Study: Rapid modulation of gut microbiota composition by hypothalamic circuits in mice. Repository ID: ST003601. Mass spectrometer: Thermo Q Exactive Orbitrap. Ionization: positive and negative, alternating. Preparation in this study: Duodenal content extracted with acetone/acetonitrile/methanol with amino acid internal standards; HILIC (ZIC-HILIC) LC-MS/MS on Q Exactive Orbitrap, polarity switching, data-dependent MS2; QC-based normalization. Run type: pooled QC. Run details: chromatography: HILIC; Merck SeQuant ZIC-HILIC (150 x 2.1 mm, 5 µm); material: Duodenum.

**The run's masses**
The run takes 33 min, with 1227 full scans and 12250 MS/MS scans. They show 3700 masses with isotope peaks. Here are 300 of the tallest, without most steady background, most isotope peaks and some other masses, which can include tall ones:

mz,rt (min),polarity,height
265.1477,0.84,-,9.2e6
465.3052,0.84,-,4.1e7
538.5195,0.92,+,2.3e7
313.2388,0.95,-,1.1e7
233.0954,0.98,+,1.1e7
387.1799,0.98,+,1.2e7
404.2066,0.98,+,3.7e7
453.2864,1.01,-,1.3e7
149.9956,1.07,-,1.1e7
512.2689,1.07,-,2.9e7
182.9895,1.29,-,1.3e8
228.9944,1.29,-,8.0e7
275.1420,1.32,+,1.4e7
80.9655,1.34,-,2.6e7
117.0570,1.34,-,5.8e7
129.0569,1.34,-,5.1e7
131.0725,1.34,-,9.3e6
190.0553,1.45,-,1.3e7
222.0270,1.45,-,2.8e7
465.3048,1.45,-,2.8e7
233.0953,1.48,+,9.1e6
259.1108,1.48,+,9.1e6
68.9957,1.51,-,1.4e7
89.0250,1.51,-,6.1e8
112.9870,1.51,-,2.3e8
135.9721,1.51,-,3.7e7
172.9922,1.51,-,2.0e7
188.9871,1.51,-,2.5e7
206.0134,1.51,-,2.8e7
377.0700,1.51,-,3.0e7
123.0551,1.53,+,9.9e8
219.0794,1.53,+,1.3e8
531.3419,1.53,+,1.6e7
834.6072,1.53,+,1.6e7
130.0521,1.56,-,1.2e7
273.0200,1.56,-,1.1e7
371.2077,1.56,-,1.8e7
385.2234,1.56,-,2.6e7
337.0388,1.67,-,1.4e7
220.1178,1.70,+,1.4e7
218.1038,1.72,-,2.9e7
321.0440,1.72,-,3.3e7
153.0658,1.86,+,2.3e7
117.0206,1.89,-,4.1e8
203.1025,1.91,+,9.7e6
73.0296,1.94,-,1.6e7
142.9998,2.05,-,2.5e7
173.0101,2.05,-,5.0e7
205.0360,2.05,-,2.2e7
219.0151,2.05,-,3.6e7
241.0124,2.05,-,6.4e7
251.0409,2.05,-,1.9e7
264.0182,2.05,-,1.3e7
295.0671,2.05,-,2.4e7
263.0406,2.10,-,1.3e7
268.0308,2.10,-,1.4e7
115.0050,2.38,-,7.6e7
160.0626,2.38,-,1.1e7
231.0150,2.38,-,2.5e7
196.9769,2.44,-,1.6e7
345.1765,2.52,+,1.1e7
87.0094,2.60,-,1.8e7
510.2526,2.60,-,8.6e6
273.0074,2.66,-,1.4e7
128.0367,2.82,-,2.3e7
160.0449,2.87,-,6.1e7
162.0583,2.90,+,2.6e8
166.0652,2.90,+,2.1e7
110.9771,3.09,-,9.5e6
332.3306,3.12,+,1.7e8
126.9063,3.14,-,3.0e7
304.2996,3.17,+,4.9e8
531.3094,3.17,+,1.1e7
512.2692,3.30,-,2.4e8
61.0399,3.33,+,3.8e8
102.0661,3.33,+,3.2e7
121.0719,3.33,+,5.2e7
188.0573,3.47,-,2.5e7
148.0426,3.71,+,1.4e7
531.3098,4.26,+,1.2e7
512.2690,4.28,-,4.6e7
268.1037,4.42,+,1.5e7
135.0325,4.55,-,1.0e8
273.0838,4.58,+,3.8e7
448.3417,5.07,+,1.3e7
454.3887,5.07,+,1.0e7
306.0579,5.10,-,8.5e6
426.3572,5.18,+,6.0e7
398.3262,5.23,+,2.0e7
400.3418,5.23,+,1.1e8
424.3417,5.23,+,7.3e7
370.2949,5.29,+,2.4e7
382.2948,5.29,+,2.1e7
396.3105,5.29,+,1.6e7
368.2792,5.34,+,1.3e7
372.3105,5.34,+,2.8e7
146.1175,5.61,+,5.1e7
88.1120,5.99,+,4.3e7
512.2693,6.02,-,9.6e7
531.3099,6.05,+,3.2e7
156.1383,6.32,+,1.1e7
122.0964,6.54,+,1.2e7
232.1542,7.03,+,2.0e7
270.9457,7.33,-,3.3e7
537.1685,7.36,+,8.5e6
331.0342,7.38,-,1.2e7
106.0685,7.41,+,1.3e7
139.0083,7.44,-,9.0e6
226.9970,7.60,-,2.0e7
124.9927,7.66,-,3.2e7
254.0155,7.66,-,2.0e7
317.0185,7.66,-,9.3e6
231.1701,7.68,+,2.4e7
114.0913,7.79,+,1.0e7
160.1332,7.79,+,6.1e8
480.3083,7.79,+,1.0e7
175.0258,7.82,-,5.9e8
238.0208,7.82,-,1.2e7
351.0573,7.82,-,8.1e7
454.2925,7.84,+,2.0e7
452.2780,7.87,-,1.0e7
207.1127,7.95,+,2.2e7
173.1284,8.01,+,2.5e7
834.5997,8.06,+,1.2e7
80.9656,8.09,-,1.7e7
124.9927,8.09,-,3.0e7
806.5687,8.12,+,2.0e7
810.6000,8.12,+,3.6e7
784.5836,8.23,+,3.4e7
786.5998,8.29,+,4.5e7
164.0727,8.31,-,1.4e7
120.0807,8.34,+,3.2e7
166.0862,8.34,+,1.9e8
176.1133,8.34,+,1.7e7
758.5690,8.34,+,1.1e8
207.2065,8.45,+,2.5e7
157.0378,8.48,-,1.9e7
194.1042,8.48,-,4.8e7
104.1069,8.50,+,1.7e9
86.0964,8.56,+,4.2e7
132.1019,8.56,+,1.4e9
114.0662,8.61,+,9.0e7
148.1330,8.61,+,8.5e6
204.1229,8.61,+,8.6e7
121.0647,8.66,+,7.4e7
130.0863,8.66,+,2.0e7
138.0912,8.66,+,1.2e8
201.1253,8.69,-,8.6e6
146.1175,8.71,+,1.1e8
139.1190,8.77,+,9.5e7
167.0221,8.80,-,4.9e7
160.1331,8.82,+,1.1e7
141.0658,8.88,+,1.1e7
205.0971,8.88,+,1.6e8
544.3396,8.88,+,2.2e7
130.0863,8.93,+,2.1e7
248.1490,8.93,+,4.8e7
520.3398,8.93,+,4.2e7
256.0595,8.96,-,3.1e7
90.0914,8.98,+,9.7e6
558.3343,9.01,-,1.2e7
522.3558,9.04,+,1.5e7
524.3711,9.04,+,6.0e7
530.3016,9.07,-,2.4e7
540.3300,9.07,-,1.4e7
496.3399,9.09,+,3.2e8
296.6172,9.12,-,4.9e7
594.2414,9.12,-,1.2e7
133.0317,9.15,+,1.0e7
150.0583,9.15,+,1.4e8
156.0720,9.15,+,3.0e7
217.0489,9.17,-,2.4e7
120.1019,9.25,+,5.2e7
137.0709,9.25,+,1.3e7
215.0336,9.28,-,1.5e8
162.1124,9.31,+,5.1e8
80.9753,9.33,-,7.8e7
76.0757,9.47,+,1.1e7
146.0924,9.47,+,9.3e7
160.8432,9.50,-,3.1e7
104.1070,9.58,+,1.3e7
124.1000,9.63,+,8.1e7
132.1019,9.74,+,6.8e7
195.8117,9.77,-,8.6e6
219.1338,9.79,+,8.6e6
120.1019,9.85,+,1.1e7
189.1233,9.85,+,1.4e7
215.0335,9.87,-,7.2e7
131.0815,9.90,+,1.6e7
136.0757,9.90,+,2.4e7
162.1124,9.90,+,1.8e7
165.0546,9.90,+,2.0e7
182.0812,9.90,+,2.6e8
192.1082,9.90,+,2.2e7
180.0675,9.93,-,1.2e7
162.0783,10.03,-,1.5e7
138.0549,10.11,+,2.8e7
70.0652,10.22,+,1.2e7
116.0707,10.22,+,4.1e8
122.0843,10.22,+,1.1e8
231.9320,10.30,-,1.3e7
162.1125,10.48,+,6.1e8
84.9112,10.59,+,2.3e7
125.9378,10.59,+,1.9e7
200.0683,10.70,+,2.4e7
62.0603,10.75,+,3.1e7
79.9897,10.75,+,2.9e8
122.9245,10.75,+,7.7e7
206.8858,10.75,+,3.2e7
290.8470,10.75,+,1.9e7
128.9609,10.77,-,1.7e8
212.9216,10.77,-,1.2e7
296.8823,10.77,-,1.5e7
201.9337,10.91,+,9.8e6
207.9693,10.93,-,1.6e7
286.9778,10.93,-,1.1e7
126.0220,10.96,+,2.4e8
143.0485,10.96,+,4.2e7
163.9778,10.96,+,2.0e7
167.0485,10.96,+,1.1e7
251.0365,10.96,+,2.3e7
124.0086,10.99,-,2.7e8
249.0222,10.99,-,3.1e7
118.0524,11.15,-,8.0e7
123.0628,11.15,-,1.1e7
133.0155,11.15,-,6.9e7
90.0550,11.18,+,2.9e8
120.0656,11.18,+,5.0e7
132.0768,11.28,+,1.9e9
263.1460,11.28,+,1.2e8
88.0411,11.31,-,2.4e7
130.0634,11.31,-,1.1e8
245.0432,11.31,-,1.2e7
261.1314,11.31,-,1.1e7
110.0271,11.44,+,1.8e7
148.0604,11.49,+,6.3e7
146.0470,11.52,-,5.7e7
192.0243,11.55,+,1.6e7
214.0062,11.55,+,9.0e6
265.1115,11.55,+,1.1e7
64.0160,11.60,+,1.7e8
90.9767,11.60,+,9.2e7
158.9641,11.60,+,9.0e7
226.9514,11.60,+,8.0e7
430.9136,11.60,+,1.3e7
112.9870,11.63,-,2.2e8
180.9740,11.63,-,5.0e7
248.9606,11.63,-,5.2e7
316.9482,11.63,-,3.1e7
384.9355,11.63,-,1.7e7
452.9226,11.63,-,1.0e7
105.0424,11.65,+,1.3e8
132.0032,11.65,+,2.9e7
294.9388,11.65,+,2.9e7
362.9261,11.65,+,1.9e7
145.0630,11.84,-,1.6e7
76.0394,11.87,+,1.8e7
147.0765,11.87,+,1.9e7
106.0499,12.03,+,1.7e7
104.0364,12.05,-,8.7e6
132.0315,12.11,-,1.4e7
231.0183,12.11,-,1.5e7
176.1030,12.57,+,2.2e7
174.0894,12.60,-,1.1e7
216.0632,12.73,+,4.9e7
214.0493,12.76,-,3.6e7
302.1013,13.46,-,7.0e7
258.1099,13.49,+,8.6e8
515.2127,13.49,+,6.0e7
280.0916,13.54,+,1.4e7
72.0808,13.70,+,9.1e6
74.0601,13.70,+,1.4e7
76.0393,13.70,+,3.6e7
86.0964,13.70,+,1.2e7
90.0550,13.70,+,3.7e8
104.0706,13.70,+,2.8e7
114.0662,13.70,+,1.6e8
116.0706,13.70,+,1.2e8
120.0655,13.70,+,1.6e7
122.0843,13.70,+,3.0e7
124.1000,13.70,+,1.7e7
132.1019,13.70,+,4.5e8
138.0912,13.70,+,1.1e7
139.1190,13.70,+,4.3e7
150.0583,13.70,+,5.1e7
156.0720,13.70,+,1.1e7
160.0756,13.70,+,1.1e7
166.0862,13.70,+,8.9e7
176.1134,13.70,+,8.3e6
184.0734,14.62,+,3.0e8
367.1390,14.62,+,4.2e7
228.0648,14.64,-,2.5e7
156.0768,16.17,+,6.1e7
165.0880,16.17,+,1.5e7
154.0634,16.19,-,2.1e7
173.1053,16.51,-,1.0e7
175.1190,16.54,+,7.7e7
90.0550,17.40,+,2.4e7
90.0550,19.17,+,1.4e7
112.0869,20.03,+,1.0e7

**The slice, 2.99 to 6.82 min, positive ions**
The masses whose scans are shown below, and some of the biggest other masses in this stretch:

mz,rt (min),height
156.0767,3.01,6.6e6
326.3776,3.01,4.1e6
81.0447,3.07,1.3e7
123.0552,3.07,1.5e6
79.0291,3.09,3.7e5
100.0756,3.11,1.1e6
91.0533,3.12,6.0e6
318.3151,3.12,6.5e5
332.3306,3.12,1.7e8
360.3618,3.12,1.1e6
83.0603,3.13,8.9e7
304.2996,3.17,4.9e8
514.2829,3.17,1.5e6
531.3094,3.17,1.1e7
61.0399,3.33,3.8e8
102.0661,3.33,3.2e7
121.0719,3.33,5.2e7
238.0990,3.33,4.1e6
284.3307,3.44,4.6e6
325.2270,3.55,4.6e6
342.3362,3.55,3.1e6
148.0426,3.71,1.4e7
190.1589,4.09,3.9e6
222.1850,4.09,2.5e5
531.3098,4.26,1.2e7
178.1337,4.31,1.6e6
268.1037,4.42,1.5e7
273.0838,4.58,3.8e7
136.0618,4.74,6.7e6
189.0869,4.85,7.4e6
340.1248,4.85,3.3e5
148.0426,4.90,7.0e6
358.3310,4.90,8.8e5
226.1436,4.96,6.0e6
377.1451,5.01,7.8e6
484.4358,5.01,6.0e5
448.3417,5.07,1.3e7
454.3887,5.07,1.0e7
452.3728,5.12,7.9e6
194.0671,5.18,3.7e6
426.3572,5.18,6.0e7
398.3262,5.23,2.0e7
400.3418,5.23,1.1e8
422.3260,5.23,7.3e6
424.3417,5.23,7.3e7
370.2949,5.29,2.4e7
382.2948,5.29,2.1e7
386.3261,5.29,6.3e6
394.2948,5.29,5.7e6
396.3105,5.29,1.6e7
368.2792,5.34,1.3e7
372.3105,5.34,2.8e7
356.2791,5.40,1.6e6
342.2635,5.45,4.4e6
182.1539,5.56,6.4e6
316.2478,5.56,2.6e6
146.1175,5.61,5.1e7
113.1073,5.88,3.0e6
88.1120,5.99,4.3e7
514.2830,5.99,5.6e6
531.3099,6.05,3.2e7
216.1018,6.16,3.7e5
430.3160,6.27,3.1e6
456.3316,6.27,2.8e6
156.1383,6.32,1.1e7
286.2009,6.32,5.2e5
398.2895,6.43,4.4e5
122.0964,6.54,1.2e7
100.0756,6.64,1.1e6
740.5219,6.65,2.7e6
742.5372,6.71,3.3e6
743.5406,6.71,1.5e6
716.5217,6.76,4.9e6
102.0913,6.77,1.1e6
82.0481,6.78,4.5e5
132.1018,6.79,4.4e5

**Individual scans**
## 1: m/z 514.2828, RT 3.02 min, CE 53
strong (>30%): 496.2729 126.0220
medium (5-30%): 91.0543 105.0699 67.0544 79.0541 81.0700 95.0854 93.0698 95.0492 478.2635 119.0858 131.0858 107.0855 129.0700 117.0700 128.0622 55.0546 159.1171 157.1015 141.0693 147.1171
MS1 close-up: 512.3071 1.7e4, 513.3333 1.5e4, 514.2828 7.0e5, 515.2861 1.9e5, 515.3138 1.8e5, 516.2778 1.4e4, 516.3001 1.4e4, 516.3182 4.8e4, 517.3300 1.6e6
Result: Tentative composition C26H44NO7S+. Class: Steroids and steroid derivatives.
Peak assignments:
- m/z 55.0546 C4H7+
- m/z 67.0544 C5H7+
- m/z 79.0541 C6H7+
- m/z 81.0700 C6H9+
- m/z 91.0543 C7H7+
- m/z 93.0698 C7H9+
- m/z 95.0492 C6H7O+
- m/z 95.0854 C7H11+
- m/z 105.0699 C8H9+
- m/z 107.0855 C8H11+
- m/z 117.0700 C9H9+
- m/z 119.0858 C9H11+
- m/z 126.0220 C2H8NO3S+
- m/z 129.0700 C10H9+
- m/z 131.0858 C10H11+
- m/z 141.0693 C11H9+
- m/z 147.1171 C11H15+
- m/z 157.1015 C12H13+
- m/z 159.1171 C12H15+
- m/z 478.2635 C26H40NO5S+ loss of 2 H2O
- m/z 496.2729 C26H42NO6S+ loss of H2O

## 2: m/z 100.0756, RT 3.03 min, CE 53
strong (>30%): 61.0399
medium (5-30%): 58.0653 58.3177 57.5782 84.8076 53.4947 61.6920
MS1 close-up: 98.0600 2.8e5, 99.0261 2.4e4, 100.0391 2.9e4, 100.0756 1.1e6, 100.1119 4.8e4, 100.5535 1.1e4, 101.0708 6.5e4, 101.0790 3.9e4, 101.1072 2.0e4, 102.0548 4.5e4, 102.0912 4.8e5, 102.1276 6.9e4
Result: Tentative composition C5H10NO+. A better scan would help confirm this. Much of the strong signal is not assigned to this ion.

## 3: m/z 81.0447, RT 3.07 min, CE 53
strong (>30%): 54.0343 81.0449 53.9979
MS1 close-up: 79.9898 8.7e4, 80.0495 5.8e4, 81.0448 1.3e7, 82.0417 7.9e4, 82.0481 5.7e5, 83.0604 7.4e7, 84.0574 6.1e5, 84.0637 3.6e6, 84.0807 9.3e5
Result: Ion C4H5N2+, likely [M+H]+ of C4H4N2; structure open.
Possible structures for C4H4N2 [M+H]+ (probability):
- 0.15 Pyrimidine, c1cncnc1
- 0.07 Pyridazine, c1ccnnc1
- 0.07 Pyrazine, c1cnccn1
- 0.71 something else
Peak assignments:
- m/z 54.0343 C3H4N+ loss of HCN
- m/z 81.0449 C4H5N2+ precursor

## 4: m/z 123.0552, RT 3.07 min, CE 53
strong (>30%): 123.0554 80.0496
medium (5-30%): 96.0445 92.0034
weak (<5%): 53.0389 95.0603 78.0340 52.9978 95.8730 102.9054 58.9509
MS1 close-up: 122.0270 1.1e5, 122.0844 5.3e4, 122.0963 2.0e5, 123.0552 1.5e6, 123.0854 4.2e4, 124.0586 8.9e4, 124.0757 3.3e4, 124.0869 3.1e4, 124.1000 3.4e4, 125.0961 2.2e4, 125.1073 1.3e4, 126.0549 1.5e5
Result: Likely Nicotinamide, NC(=O)c1cccnc1 or a close isomer (C6H6N2O, [M+H]+). Class: Pyridines and derivatives.
Possible structures for C6H6N2O [M+H]+ (probability):
- 0.45 Nicotinamide, NC(=O)c1cccnc1
- 0.55 something else
Peak assignments:
- m/z 53.0389 C4H5+ loss of C2H2N2O
- m/z 78.0340 C5H4N+ loss of CH3NO
- m/z 80.0496 C5H6N+ loss of HNCO
- m/z 95.0603 C5H7N2+ loss of CO
- m/z 96.0445 C5H6NO+ loss of HCN
- m/z 123.0554 C6H7N2O+ precursor

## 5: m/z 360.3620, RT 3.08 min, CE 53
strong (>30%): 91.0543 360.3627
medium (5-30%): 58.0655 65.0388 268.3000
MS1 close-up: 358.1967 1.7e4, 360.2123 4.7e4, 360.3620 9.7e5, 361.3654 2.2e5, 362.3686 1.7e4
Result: Ion formula C25H46N+; adduct and structure open. Class: Benzene and substituted derivatives.
Peak assignments:
- m/z 58.0655 C3H8N+
- m/z 65.0388 C5H5+
- m/z 91.0543 C7H7+
- m/z 268.3000 C18H38N+ loss of C7H8
- m/z 360.3627 C25H46N+ precursor

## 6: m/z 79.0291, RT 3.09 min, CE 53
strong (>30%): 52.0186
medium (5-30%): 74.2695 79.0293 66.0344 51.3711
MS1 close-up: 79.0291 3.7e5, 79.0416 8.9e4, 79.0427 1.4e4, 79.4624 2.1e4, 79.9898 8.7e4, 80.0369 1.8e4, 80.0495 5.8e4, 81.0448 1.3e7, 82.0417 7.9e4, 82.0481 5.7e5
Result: Ion C4H3N2+, likely [M+H]+ of C4H2N2; structure open.
Peak assignments:
- m/z 52.0186 C3H2N+ loss of HCN
- m/z 79.0293 C4H3N2+ precursor

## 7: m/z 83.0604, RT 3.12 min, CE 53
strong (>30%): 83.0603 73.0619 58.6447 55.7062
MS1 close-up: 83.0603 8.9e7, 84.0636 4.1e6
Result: Ion formula C4H7N2+; adduct and structure open. A better scan would help confirm this. Much of the strong signal is not assigned to this ion.

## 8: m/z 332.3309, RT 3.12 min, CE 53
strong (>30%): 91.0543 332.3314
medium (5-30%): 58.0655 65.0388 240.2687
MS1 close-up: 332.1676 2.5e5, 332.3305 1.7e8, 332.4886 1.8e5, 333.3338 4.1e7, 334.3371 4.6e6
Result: Likely Benzyl-dimethyl-tetradecylammonium, CCCCCCCCCCCCCC[N+](C)(C)Cc1ccccc1 or a close isomer (C23H42N, [M]+). Class: Benzene and substituted derivatives.
Possible structures for C23H42N [M]+ (probability):
- 0.48 Benzyl-dimethyl-tetradecylammonium, CCCCCCCCCCCCCC[N+](C)(C)Cc1ccccc1
- 0.52 something else
Peak assignments:
- m/z 58.0655 C3H8N+
- m/z 65.0388 C5H5+
- m/z 91.0543 C7H7+
- m/z 240.2687 C16H34N+ loss of C7H8
- m/z 332.3314 C23H42N+ precursor

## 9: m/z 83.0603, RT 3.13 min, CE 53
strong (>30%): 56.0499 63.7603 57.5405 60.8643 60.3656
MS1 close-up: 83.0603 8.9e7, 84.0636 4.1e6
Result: Ion formula C4H7N2+; adduct and structure open. A better scan would help confirm this. Much of the strong signal is not assigned to this ion.

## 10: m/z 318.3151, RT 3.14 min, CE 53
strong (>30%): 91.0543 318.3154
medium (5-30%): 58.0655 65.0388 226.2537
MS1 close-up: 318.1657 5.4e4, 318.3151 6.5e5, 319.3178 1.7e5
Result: Ion formula C22H40N+; adduct and structure open. Class: Benzene and substituted derivatives.
Peak assignments:
- m/z 58.0655 C3H8N+
- m/z 65.0388 C5H5+
- m/z 91.0543 C7H7+
- m/z 226.2537 C15H32N+ loss of C7H8
- m/z 318.3154 C22H40N+ precursor

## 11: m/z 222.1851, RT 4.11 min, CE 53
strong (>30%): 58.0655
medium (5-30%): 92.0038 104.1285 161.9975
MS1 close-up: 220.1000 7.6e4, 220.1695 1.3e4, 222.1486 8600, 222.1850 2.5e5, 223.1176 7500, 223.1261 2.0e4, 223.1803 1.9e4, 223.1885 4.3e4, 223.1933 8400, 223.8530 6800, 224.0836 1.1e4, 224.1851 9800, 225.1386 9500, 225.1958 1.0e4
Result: Ion formula C14H24NO+; adduct and structure open.
Peak assignments:
- m/z 58.0655 C3H8N+

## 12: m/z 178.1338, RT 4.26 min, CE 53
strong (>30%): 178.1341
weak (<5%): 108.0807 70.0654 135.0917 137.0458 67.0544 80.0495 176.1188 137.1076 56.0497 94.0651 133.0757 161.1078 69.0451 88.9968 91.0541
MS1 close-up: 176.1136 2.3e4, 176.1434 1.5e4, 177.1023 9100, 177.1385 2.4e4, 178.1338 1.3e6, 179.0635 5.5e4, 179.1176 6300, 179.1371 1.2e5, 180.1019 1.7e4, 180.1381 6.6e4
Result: Ion formula C10H16N3+; adduct and structure open.
Peak assignments:
- m/z 56.0497 C3H6N+
- m/z 67.0544 C5H7+
- m/z 69.0451 C3H5N2+
- m/z 70.0654 C4H8N+
- m/z 80.0495 C5H6N+ loss of C5H10N2
- m/z 91.0541 C7H7+ loss of C3H9N3
- m/z 94.0651 C6H8N+ loss of C4H8N2
- m/z 108.0807 C7H10N+ loss of C3H6N2
- m/z 133.0757 C8H9N2+ loss of C2H7N
- m/z 135.0917 C8H11N2+ loss of C2H5N
- m/z 137.1076 C8H13N2+ loss of C2H3N
- m/z 161.1078 C10H13N2+ loss of NH3
- m/z 178.1341 C10H16N3+ precursor

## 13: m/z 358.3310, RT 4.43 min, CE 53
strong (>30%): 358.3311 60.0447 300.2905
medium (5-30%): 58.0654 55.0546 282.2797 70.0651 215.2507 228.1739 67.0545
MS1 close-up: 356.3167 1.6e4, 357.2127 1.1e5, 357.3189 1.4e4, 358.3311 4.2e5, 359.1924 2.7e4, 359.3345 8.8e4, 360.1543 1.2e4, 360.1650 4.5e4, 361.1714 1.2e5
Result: Ion formula C21H44NO3+; adduct and structure open.
Possible structures for C21H43NO3 [M+H]+ (probability):
- 0.07 CCCCCCCCCCCCCCC1OC(C)(C)OC1C(N)CO
- 0.06 CCCCCCCCCCCCCCC(O)C1OC(C)(C)OCC1N
- 0.87 something else
Peak assignments:
- m/z 55.0546 C4H7+
- m/z 58.0654 C3H8N+
- m/z 60.0447 C2H6NO+
- m/z 67.0545 C5H7+
- m/z 70.0651 C4H8N+
- m/z 282.2797 C18H36NO+ loss of C3H8O2
- m/z 300.2905 C18H38NO2+ loss of C3H6O
- m/z 358.3311 C21H44NO3+ precursor

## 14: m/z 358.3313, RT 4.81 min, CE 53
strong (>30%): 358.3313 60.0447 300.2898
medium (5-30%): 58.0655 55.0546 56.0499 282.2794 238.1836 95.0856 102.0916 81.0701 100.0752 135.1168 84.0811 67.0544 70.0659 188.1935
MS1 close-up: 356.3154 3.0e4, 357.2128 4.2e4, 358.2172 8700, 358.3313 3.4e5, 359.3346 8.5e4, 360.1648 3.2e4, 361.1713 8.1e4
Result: Ion C21H44NO3+, likely [M+H]+ of C21H43NO3; structure open.
Peak assignments:
- m/z 55.0546 C4H7+
- m/z 56.0499 C3H6N+
- m/z 58.0655 C3H8N+
- m/z 60.0447 C2H6NO+
- m/z 67.0544 C5H7+
- m/z 70.0659 C4H8N+
- m/z 81.0701 C6H9+
- m/z 84.0811 C5H10N+
- m/z 95.0856 C7H11+
- m/z 100.0752 C5H10NO+
- m/z 102.0916 C5H12NO+
- m/z 135.1168 C10H15+
- m/z 282.2794 C18H36NO+ loss of C3H8O2
- m/z 300.2898 C18H38NO2+ loss of C3H6O
- m/z 358.3313 C21H44NO3+ precursor

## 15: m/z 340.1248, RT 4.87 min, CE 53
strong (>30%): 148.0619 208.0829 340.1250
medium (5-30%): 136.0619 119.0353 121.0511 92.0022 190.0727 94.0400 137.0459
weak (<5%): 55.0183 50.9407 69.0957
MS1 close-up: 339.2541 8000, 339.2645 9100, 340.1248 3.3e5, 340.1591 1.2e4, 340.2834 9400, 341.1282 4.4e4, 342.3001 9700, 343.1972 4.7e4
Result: Ion C13H18N5O6+, likely [M+H]+ of C13H17N5O6; structure open. Class: Purine nucleosides.
Possible structures for C13H17N5O6 [M+H]+ (probability):
- 0.19 O=C(O)CCNc1ncnc2c1ncn2C1OC(CO)C(O)C1O (in silico)
- 0.81 something else
Peak assignments:
- m/z 55.0183 C3H3O+
- m/z 94.0400 C4H4N3+
- m/z 119.0353 C5H3N4+
- m/z 121.0511 C5H5N4+
- m/z 136.0619 C5H6N5+
- m/z 137.0459 C5H5N4O+
- m/z 148.0619 C6H6N5+
- m/z 190.0727 C8H8N5O+
- m/z 208.0829 C8H10N5O2+
- m/z 340.1250 C13H18N5O6+ precursor

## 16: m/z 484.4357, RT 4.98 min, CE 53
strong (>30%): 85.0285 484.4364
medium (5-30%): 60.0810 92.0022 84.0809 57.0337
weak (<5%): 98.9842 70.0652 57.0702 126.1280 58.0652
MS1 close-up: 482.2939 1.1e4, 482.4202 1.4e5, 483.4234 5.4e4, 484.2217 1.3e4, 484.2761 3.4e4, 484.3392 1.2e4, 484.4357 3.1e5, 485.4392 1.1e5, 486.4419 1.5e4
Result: Ion formula C29H58NO4+; adduct and structure open. Class: Fatty Acyls.
Peak assignments:
- m/z 57.0337 C3H5O+
- m/z 57.0702 C4H9+
- m/z 60.0810 C3H10N+
- m/z 70.0652 C4H8N+
- m/z 84.0809 C5H10N+
- m/z 85.0285 C4H5O2+
- m/z 484.4364 C29H58NO4+ precursor

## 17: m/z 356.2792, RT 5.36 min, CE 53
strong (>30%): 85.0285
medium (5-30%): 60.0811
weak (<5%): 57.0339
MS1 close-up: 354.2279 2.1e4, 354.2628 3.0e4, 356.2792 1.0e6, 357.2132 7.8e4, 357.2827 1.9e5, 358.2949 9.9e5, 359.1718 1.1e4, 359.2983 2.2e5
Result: Ion formula C20H38NO4+; adduct and structure open. Class: Fatty Acyls.
Peak assignments:
- m/z 57.0339 C3H5O+
- m/z 60.0811 C3H10N+
- m/z 85.0285 C4H5O2+

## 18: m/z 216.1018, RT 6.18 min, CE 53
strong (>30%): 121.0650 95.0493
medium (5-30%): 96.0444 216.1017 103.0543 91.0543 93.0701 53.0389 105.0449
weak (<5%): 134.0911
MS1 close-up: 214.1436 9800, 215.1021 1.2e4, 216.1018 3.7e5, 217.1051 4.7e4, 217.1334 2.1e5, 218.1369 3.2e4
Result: Ion formula C13H14NO2+; adduct and structure open.
Peak assignments:
- m/z 53.0389 C4H5+
- m/z 91.0543 C7H7+
- m/z 93.0701 C7H9+
- m/z 95.0493 C6H7O+
- m/z 96.0444 C5H6NO+
- m/z 103.0543 C8H7+
- m/z 121.0650 C8H9O+ loss of C5H5NO
- m/z 216.1017 C13H14NO2+ precursor

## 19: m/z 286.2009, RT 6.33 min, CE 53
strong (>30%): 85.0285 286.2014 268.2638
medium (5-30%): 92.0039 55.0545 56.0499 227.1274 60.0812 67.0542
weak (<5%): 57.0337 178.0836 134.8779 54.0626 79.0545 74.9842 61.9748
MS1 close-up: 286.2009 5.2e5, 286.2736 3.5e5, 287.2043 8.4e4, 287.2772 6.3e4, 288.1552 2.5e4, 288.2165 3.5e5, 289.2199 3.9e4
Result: Fragments are those of a acylcarnitine. Mass fits CAR 8:1, C15H27NO4, as [M+H]+.
Peak assignments:
- m/z 55.0545 C4H7+
- m/z 56.0499 C3H6N+
- m/z 57.0337 C3H5O+
- m/z 60.0812 C3H10N+
- m/z 67.0542 C5H7+
- m/z 85.0285 C4H5O2+
- m/z 227.1274 C12H19O4+ loss of C3H9N
- m/z 286.2014 C15H28NO4+ precursor

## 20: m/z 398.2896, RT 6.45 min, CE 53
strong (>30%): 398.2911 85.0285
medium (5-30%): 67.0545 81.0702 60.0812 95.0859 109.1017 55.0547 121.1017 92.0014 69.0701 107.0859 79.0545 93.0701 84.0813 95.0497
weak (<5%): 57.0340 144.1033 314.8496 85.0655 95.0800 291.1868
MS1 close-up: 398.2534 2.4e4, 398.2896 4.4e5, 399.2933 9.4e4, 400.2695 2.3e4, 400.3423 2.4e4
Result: [M+H]+ of CAR 15:2;O, C22H39NO5 (rule-based lipid annotation).
Peak assignments:
- m/z 55.0547 C4H7+
- m/z 57.0340 C3H5O+
- m/z 60.0812 C3H10N+
- m/z 67.0545 C5H7+
- m/z 69.0701 C5H9+
- m/z 79.0545 C6H7+
- m/z 81.0702 C6H9+
- m/z 84.0813 C5H10N+
- m/z 85.0285 C4H5O2+
- m/z 85.0655 C5H9O+
- m/z 93.0701 C7H9+
- m/z 95.0497 C6H7O+
- m/z 95.0859 C7H11+
- m/z 107.0859 C8H11+
- m/z 109.1017 C8H13+
- m/z 121.1017 C9H13+
- m/z 398.2911 C22H40NO5+ precursor

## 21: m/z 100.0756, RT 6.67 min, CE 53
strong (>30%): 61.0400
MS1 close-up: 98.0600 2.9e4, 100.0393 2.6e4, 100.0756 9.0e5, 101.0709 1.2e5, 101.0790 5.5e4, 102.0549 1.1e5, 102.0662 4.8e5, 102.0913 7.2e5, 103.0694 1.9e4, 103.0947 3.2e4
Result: Tentative composition C5H10NO+. Much of the strong signal is not assigned to this ion.

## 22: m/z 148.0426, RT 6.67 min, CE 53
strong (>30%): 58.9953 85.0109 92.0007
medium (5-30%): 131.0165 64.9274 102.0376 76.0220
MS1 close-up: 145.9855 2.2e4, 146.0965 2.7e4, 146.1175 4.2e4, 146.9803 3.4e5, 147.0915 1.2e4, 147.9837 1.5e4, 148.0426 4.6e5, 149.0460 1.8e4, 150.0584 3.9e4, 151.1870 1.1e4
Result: Ion C5H10NO2S+, likely [M+H]+ of C5H9NO2S; structure open. Class: Carboxylic acids and derivatives.
Possible structures for C5H9NO2S [M+H]+ (probability):
- 0.09 S-Vinylcysteine, C=CSCC(N)C(=O)O
- 0.07 2-methyl-1,3-thiazolidine-4-carboxylic acid, CC1NC(C(=O)O)CS1
- 0.05 2-amino-5-sulfanylidenepentanoic acid, NC(CCC=S)C(=O)O
- 0.79 something else
Peak assignments:
- m/z 58.9953 C2H3S+ loss of C3H7NO2
- m/z 76.0220 C2H6NS+ loss of C3H4O2
- m/z 85.0109 C4H5S+ loss of CH5NO2
- m/z 102.0376 C4H8NS+ loss of CH2O2
- m/z 131.0165 C5H7O2S+ loss of NH3

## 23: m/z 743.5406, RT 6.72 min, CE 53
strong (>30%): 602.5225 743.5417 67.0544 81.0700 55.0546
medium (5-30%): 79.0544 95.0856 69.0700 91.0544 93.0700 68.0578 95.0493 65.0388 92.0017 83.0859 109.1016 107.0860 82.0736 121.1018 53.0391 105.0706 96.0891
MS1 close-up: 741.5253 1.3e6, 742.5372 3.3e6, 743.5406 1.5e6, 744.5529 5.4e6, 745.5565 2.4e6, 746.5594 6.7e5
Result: Ion formula C41H77NO8P+; adduct and structure open. Class: Glycerophospholipids. The selected precursor is its M+1 isotope peak.

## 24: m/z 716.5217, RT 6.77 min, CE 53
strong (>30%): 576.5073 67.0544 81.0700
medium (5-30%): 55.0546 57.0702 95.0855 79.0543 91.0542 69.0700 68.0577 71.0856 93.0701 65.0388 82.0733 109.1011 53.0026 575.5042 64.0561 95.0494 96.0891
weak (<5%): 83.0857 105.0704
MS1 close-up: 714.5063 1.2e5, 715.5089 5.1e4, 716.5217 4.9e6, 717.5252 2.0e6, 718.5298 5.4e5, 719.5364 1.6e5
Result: Tentative composition C39H75NO8P+.
Peak assignments:
- m/z 53.0026 C3HO+
- m/z 55.0546 C4H7+
- m/z 57.0702 C4H9+
- m/z 65.0388 C5H5+
- m/z 67.0544 C5H7+
- m/z 69.0700 C5H9+
- m/z 71.0856 C5H11+
- m/z 79.0543 C6H7+
- m/z 81.0700 C6H9+
- m/z 83.0857 C6H11+
- m/z 91.0542 C7H7+
- m/z 93.0701 C7H9+
- m/z 95.0494 C6H7O+
- m/z 95.0855 C7H11+
- m/z 105.0704 C8H9+
- m/z 109.1011 C8H13+
- m/z 575.5042 C37H67O4+

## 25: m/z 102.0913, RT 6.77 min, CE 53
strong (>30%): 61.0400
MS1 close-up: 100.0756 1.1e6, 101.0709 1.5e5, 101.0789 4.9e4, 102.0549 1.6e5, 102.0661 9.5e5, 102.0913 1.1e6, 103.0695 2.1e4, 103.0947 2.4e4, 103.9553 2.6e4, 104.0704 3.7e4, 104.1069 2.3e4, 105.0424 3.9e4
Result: Tentative composition C5H12NO+. Much of the strong signal is not assigned to this ion.

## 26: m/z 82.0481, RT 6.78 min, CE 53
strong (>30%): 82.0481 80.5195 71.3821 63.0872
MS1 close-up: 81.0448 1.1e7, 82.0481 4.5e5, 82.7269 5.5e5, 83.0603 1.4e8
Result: Ion formula C4H5N2+; adduct and structure open. The selected precursor is its M+1 isotope peak.

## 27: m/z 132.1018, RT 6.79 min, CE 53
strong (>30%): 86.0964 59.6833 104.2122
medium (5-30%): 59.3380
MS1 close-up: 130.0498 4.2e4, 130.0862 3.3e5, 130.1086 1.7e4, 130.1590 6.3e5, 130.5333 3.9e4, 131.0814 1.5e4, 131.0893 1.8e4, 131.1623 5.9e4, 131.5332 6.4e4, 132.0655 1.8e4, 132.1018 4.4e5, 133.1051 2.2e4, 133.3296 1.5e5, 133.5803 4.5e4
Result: Ion C6H14NO2+, likely [M+H]+ of C6H13NO2; structure open. Class: Carboxylic acids and derivatives. A better scan would help confirm this.
Possible structures for C6H13NO2 [M+H]+ (probability):
- 0.20 Leucine, CC(C)CC(N)C(=O)O
- 0.07 Isoleucine, CCC(C)C(N)C(=O)O
- 0.73 something else
Peak assignments:
- m/z 86.0964 C5H12N+ loss of CH2O2

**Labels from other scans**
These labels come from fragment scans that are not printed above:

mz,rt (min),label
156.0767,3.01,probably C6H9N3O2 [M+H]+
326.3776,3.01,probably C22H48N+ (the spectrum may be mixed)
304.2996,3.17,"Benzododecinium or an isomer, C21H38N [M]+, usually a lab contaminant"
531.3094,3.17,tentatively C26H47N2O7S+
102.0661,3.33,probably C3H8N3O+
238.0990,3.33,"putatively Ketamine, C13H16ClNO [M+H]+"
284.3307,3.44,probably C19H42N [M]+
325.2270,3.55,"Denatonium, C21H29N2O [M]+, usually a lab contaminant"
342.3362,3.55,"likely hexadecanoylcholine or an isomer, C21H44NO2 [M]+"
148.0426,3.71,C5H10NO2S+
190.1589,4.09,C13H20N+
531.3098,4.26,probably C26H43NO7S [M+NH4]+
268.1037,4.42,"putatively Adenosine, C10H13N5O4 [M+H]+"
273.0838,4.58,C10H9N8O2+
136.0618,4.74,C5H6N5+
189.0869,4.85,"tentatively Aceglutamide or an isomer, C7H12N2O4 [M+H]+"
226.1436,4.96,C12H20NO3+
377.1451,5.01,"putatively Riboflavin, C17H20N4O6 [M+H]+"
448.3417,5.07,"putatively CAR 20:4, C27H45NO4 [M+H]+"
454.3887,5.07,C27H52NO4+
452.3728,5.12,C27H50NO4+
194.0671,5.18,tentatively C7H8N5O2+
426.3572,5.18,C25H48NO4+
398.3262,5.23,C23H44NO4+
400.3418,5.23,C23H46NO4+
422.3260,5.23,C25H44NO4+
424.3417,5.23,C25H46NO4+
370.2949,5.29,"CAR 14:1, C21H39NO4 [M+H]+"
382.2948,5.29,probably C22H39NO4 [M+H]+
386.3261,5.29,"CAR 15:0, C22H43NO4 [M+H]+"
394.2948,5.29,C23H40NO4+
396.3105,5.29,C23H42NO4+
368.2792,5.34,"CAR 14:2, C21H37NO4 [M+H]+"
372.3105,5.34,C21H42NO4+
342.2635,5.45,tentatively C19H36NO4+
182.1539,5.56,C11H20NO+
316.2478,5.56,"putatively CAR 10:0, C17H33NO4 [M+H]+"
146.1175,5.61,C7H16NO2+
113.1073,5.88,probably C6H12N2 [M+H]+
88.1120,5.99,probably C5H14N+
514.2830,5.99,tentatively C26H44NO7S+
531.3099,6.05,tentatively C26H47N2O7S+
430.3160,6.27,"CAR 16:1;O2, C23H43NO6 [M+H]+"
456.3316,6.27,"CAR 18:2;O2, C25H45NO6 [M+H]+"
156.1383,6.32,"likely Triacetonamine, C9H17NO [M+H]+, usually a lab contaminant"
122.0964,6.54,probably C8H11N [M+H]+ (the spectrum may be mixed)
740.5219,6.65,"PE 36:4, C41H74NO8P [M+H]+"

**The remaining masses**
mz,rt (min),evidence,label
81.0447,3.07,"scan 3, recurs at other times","probably C4H4N2 [M+H]+ (perhaps background, or a peak's tail)"
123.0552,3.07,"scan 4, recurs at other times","likely Nicotinamide or an isomer, C6H6N2O [M+H]+ (perhaps background, or a peak's tail)"
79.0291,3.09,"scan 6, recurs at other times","probably C4H2N2 [M+H]+ (perhaps background, or a peak's tail)"
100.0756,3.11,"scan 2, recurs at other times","tentatively C5H10NO+ (the spectrum may be mixed) (perhaps background, or a peak's tail)"
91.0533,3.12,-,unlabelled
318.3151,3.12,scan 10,C22H40N+
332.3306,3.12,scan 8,"likely Benzyl-dimethyl-tetradecylammonium or an isomer, C23H42N [M]+, usually a lab contaminant"
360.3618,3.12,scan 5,C25H46N+
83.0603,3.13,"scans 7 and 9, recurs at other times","probably C4H7N2+ (the spectrum may be mixed) (perhaps background, or a peak's tail)"
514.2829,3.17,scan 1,tentatively C26H44NO7S+
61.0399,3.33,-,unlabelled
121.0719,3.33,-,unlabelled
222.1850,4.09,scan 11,C14H24NO+
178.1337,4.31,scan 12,C10H16N3+
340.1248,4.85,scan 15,probably C13H17N5O6 [M+H]+
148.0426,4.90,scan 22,probably C5H9NO2S [M+H]+
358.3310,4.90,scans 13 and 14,probably C21H43NO3 [M+H]+
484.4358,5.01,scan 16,C29H58NO4+
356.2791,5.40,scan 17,C20H38NO4+
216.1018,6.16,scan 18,C13H14NO2+
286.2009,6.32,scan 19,"CAR 8:1, C15H27NO4 [M+H]+"
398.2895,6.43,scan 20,"CAR 15:2;O, C22H39NO5 [M+H]+"
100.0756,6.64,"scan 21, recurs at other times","tentatively C5H10NO+ (the spectrum may be mixed) (perhaps background, or a peak's tail)"
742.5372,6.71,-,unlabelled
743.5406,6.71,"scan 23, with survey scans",probably an isotope peak of 742.5372
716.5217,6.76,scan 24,tentatively C39H75NO8P+
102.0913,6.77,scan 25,tentatively C5H12NO+ (the spectrum may be mixed)
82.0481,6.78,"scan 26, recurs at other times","perhaps an isotope peak of C4H5N2+ (perhaps background, or a peak's tail)"
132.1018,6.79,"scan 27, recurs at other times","probably C6H13NO2 [M+H]+ (perhaps background, or a peak's tail)"